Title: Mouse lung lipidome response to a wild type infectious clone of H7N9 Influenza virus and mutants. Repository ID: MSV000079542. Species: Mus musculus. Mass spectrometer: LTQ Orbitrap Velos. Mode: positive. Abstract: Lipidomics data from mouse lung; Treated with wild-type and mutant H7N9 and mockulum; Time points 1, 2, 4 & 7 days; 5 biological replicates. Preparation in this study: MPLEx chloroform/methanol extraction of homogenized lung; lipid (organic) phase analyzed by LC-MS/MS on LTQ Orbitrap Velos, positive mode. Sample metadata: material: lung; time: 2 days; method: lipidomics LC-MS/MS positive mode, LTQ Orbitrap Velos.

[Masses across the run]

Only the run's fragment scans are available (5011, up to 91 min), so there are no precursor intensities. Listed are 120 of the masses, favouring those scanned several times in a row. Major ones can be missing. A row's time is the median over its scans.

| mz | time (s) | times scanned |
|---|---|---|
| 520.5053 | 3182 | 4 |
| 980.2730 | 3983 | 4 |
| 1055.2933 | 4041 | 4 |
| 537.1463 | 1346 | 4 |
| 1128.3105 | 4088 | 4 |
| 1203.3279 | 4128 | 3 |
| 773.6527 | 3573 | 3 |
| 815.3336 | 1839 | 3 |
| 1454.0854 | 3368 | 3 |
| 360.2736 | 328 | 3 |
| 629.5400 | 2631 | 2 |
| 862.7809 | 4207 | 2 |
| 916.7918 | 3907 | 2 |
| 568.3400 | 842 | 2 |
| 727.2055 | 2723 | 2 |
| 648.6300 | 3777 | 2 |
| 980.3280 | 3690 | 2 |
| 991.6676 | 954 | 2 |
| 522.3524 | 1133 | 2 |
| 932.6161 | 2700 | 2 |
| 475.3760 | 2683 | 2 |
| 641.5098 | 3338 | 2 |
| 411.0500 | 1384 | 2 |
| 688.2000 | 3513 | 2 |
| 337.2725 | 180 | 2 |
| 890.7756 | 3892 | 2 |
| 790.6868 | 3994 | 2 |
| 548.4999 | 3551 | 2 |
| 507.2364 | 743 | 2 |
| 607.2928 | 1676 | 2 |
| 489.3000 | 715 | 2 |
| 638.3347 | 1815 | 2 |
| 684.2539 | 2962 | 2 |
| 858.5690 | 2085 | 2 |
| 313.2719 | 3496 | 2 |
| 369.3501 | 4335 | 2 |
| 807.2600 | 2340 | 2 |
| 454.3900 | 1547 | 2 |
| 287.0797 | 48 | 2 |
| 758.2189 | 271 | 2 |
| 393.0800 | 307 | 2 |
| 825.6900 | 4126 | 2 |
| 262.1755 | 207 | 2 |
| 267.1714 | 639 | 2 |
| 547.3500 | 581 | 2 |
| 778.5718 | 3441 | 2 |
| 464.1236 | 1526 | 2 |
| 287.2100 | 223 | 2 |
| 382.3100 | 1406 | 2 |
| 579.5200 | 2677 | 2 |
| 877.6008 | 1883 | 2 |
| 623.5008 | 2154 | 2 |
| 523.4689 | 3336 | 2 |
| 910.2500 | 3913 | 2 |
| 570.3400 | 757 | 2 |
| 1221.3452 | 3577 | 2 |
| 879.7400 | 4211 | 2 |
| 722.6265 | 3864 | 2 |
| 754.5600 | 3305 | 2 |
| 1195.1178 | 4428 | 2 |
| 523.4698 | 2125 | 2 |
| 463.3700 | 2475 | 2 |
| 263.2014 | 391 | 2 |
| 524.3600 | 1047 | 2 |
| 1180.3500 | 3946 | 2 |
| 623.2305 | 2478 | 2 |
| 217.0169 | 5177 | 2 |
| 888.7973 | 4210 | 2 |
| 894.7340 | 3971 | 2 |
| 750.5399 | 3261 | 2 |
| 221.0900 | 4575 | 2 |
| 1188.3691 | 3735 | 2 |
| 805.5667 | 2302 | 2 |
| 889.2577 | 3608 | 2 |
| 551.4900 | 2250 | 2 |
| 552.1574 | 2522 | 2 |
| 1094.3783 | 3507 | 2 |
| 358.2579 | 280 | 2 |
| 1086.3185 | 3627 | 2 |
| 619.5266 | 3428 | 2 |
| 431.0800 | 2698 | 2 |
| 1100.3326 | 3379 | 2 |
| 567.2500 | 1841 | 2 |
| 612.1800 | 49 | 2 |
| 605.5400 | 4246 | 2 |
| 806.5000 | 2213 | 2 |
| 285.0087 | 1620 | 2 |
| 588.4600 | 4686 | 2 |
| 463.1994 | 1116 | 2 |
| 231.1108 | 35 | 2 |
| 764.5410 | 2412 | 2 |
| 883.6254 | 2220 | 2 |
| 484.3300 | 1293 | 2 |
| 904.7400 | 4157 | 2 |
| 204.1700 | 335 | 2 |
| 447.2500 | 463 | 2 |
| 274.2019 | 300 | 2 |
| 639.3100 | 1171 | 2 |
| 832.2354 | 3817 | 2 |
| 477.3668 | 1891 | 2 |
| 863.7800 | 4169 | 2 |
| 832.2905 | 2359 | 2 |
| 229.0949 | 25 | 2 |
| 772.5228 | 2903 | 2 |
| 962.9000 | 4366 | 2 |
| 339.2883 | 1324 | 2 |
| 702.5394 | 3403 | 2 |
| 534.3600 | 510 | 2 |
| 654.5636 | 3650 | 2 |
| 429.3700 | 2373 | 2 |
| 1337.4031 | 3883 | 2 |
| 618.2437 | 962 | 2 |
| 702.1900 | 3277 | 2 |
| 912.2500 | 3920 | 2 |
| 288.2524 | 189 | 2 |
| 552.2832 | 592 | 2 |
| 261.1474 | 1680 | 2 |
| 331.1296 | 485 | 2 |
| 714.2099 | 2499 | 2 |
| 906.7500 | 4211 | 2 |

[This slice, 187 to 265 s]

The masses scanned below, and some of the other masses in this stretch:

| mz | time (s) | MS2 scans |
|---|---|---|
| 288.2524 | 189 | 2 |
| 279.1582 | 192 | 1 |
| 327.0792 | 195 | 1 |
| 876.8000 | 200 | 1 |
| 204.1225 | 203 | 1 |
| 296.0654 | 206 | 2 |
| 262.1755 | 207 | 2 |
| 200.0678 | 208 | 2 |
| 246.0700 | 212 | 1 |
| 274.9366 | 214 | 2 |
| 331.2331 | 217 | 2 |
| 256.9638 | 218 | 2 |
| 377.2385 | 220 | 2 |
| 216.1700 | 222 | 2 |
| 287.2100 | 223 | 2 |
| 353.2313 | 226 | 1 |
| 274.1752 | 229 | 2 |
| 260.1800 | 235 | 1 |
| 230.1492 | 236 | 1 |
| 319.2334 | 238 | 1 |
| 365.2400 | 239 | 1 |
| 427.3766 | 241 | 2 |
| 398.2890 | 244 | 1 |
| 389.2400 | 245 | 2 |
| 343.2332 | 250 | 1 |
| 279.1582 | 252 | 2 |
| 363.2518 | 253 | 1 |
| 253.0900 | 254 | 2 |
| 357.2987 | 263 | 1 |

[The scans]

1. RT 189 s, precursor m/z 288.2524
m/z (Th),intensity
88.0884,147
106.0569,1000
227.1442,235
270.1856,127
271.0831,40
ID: Ion formula probably C16H34NO3+. Some main peaks are unassigned, so the spectrum may be mixed.

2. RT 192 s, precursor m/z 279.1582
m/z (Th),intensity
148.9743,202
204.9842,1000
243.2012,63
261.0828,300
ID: The ion is C16H23O4+. A better scan would help confirm this. Some main peaks are unassigned, so the spectrum may be mixed.

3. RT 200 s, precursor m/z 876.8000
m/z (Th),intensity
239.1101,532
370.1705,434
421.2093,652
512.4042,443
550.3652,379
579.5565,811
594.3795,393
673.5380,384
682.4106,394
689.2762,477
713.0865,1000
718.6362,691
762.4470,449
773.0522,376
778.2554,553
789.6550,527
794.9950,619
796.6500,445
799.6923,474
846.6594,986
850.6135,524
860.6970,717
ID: Ion formula probably C55H106NO6+. A better scan would help confirm this. Some main peaks are unassigned, so the spectrum may be mixed.

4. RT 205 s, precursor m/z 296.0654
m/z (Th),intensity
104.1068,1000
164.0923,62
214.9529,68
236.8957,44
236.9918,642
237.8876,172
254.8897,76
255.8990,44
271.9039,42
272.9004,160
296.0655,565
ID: [M+K]+ of C8H20NO6P; best candidate, uncertain: Glycero-3-phosphocholine, C[N+](C)(C)CCOP(=O)([O-])OCC(O)CO.
Ranked candidates for C8H20NO6P [M+K]+:
  0.68 Glycero-3-phosphocholine, C[N+](C)(C)CCOP(=O)([O-])OCC(O)CO
  0.32 other
Annotated peaks:
  104.1068 C5H14NO+ (loss of C3H6KO5P)
  236.9918 C5H11KO6P+ (loss of C3H9N)
  296.0655 C8H20KNO6P+ precursor

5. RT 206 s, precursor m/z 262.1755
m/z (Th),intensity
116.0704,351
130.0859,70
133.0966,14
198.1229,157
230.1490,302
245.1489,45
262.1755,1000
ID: Likely formula C11H23N3O4 ([M+H]+, ion C11H24N3O4+). Class: Carboxylic acids and derivatives.
Ranked candidates for C11H23N3O4 [M+H]+:
  0.22 COC(=O)NCCCCNCCCNC(=O)OC (in silico)
  0.78 other
Annotated peaks:
  116.0704 C5H10NO2+ (loss of C6H14N2O2)
  130.0859 C6H12NO2+ (loss of C5H12N2O2)
  133.0966 C5H13N2O2+ (loss of C6H11NO2)
  198.1229 C9H16N3O2+
  230.1490 C10H20N3O3+ (loss of CH4O)
  245.1489 C11H21N2O4+ (loss of NH3)
  262.1755 C11H24N3O4+ precursor

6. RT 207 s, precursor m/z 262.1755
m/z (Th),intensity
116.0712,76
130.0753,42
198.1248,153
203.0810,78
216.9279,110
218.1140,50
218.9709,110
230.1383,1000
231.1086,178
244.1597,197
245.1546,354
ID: Ion formula probably C11H24N3O4+. A better scan would help confirm this.

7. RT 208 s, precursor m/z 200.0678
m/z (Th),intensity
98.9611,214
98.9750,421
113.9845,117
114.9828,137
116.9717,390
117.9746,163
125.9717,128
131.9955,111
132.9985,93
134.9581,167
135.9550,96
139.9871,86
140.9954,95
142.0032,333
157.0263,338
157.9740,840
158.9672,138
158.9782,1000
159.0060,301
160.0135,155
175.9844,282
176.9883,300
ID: Formula: undetermined. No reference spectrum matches.

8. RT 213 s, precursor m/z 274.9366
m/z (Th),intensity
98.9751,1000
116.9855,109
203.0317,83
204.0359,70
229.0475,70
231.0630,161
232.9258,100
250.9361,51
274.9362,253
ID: Reads as inorganic or metal-containing ion.

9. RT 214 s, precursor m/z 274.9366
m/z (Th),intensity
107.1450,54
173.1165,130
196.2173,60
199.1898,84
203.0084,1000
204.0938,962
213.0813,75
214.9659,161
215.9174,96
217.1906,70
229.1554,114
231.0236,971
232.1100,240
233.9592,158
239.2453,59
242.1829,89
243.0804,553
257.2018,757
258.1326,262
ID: Reads as inorganic or metal-containing ion. A better scan would help confirm this.

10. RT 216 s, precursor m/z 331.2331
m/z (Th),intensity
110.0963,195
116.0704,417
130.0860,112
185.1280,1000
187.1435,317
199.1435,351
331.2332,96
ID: Low-mass fragments fit 130.0860 C6H12NO2+, 116.0704 C5H10NO2+, 110.0963 C7H12N+. Ranked ion formulas (unconfirmed): C15H31N4O4+ 0.48. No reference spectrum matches.

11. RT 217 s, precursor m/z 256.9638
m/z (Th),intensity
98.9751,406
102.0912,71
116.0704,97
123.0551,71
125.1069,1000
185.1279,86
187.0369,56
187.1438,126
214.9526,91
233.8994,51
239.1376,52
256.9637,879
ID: Reads as inorganic or metal-containing ion. A better scan would help confirm this.

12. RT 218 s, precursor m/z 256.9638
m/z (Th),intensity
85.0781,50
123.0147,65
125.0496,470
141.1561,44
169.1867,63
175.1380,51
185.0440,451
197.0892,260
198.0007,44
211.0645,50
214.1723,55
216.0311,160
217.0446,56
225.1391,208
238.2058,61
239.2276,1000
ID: Reads as inorganic or metal-containing ion. A better scan would help confirm this.

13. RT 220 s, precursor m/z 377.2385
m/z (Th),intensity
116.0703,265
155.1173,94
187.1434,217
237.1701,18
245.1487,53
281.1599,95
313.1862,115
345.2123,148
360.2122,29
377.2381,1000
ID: [M+H]+ of C16H32N4O6; best candidate, uncertain: COC(=O)NCCCNCCCCN(CCCNC(=O)OC)C(=O)OC.
Ranked candidates for C16H32N4O6 [M+H]+:
  0.70 COC(=O)NCCCNCCCCN(CCCNC(=O)OC)C(=O)OC
  0.30 other
Annotated peaks:
  116.0703 C5H10NO2+
  155.1173 C8H15N2O+
  187.1434 C9H19N2O2+ (loss of C7H14N2O4)
  237.1701 C11H25O5+ (loss of C5H8N4O)
  245.1487 C11H21N2O4+ (loss of C5H12N2O2)
  281.1599 C13H21N4O3+
  313.1862 C14H25N4O4+
  345.2123 C15H29N4O5+ (loss of CH4O)
  360.2122 C16H30N3O6+ (loss of NH3)
  377.2381 C16H33N4O6+ precursor

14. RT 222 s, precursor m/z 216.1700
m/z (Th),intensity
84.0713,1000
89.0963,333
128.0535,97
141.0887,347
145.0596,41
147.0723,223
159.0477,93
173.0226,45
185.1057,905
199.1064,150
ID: The ion is C10H22N3O2+. A better scan would help confirm this. Some main peaks are unassigned, so the spectrum may be mixed.

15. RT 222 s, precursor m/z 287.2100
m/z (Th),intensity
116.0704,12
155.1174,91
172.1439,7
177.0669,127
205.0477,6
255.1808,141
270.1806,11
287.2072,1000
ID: Low-mass fragments fit 155.1174 C8H15N2O+. Formula: undetermined. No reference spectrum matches.

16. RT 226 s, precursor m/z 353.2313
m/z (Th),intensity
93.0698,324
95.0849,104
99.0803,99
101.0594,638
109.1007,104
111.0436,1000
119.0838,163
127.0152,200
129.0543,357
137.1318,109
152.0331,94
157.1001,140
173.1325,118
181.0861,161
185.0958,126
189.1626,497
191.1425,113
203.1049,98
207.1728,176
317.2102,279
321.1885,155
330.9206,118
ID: Ion formula probably C20H33O5+.
Annotated peaks:
  93.0698 C7H9+
  95.0849 C7H11+
  99.0803 C6H11O+
  101.0594 C5H9O2+
  109.1007 C8H13+
  111.0436 C6H7O2+
  129.0543 C6H9O3+
  137.1318 C10H17+
  157.1001 C12H13+
  173.1325 C13H17+ (loss of C7H16O5)
  181.0861 C10H13O3+ (loss of C10H20O2)
  185.0958 C13H13O+
  189.1626 C14H21+ (loss of C6H12O5)
  191.1425 C13H19O+ (loss of C7H14O4)
  207.1728 C14H23O+ (loss of C6H10O4)
  317.2102 C20H29O3+ (loss of 2 H2O)

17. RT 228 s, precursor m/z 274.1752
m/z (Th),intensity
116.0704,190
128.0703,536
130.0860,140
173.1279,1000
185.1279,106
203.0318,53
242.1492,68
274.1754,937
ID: Ion formula probably C12H24N3O4+.
Annotated peaks:
  116.0704 C5H10NO2+ (loss of C7H14N2O2)
  128.0703 C6H10NO2+ (loss of C6H14N2O2)
  130.0860 C6H12NO2+ (loss of C6H12N2O2)
  173.1279 C8H17N2O2+ (loss of C4H7NO2)
  185.1279 C9H17N2O2+ (loss of C3H7NO2)
  242.1492 C11H20N3O3+ (loss of CH4O)
  274.1754 C12H24N3O4+ precursor

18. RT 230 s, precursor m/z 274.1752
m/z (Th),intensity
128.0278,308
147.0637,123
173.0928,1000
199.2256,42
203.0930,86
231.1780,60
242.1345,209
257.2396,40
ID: Ion formula probably C12H24N3O4+. A better scan would help confirm this.

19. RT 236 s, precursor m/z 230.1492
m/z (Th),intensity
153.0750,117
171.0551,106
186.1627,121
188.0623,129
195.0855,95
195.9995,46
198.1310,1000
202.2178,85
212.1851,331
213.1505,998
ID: The ion is C10H20N3O3+. A better scan would help confirm this. Some main peaks are unassigned, so the spectrum may be mixed.

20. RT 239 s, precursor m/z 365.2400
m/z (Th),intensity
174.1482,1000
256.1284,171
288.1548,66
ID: Ranked ion formulas (unconfirmed): C20H33N2O4+ 0.08. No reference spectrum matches.

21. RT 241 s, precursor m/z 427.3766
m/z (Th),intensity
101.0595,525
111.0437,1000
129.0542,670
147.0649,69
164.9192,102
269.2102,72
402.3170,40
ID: Likely formula C26H50O4 ([M+H]+, ion C26H51O4+). Class: Fatty Acyls.
Ranked candidates for C26H50O4 [M+H]+:
  0.21 bis(8-methylnonyl) hexanedioate, CC(C)CCCCCCCOC(=O)CCCCC(=O)OCCCCCCCC(C)C
  0.08 didecyl hexanedioate, CCCCCCCCCCOC(=O)CCCCC(=O)OCCCCCCCCCC
  0.03 bis(5-methyl-2-propan-2-ylhexyl) hexanedioate, CC(C)CCC(COC(=O)CCCCC(=O)OCC(CCC(C)C)C(C)C)C(C)C
  0.68 other
Annotated peaks:
  101.0595 C5H9O2+
  111.0437 C6H7O2+
  129.0542 C6H9O3+
  147.0649 C6H11O4+
  269.2102 C16H29O3+ (loss of C10H22O)

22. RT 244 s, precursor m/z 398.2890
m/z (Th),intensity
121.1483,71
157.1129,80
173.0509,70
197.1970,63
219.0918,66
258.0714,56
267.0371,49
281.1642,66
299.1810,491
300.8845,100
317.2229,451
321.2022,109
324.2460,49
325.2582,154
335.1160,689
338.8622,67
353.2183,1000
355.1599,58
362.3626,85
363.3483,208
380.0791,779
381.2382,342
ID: Ion formula probably C22H40NO5+. A better scan would help confirm this. Some main peaks are unassigned, so the spectrum may be mixed.

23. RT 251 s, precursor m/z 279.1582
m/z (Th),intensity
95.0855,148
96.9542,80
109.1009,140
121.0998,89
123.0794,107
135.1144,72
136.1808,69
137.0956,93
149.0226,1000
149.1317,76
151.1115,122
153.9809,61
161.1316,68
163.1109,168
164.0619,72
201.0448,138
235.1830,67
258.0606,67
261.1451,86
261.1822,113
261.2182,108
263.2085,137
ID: Likely formula C16H22O4 ([M+H]+, ion C16H23O4+). Class: Benzene and substituted derivatives.
Annotated peaks:
  95.0855 C7H11+ (loss of C9H12O4)
  109.1009 C8H13+ (loss of C8H10O4)
  123.0794 C8H11O+ (loss of C8H12O3)
  137.0956 C9H13O+ (loss of C7H10O3)
  149.0226 C8H5O3+ (loss of C8H18O)
  149.1317 C11H17+ (loss of C5H6O4)
  151.1115 C10H15O+ (loss of C6H8O3)
  161.1316 C12H17+ (loss of C4H6O4)
  163.1109 C11H15O+ (loss of C5H8O3)

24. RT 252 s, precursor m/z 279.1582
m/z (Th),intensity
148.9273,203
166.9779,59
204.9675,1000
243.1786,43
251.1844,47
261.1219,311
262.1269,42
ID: The ion is C16H23O4+. A better scan would help confirm this. Some main peaks are unassigned, so the spectrum may be mixed.

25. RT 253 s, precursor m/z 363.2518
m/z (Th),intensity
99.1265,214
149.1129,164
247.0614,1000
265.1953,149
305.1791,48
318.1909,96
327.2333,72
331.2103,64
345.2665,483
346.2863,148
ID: Ion formula probably C22H35O4+. A better scan would help confirm this. Some main peaks are unassigned, so the spectrum may be mixed.

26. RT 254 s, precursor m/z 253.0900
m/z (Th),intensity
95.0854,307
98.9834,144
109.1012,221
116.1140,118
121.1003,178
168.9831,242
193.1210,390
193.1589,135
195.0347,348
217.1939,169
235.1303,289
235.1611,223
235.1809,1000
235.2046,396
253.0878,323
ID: Low-mass fragments fit 121.1003 C9H13+, 109.1012 C8H13+, 95.0854 C7H11+. Formula: undetermined. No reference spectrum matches.

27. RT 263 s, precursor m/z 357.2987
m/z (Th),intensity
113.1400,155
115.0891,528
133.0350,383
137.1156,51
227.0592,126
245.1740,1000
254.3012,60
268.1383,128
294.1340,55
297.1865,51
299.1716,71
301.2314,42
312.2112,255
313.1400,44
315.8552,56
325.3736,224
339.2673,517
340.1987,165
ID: Ion formula probably C21H41O4+. Some main peaks are unassigned, so the spectrum may be mixed.

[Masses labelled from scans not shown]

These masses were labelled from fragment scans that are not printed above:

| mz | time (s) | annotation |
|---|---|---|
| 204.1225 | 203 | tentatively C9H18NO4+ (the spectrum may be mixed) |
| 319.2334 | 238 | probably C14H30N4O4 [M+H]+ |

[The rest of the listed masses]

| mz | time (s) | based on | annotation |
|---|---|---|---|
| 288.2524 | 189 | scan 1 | tentatively C16H34NO3+ (the spectrum may be mixed) |
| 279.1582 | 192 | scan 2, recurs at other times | probably C16H23O4+ (the spectrum may be mixed) (perhaps background, or a peak's tail) |
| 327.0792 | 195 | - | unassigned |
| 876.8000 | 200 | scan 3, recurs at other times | tentatively C55H106NO6+ (the spectrum may be mixed) (perhaps background, or a peak's tail) |
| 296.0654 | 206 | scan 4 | tentatively Glycero-3-phosphocholine, C8H20NO6P [M+K]+ |
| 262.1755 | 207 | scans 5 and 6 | probably C11H23N3O4 [M+H]+ |
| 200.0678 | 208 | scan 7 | unassigned |
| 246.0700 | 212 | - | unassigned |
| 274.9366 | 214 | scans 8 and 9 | probably an inorganic or metal-containing ion |
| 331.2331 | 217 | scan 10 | unassigned |
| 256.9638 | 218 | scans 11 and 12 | probably an inorganic or metal-containing ion |
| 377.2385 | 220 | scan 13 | tentatively COC(=O)NCCCNCCCCN(CCCNC(=O)OC)C(=O)OC, C16H32N4O6 [M+H]+ |
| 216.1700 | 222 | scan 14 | probably C10H22N3O2+ (the spectrum may be mixed) |
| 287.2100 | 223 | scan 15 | unassigned |
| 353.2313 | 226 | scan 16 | tentatively C20H33O5+ |
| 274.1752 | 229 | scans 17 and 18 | tentatively C12H24N3O4+ |
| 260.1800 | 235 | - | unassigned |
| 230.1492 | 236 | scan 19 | probably C10H20N3O3+ (the spectrum may be mixed) |
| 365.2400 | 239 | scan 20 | unassigned |
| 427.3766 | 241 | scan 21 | probably C26H50O4 [M+H]+ |
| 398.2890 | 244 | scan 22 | tentatively C22H40NO5+ (the spectrum may be mixed) |
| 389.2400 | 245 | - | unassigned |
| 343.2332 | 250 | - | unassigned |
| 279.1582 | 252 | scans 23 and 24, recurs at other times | probably C16H22O4 [M+H]+ (perhaps background, or a peak's tail) |
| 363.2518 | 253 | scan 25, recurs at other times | tentatively C22H35O4+ (the spectrum may be mixed) (perhaps background, or a peak's tail) |
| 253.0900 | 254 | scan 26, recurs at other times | unassigned (perhaps background, or a peak's tail) |
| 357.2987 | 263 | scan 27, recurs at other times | tentatively C21H41O4+ (the spectrum may be mixed) (perhaps background, or a peak's tail) |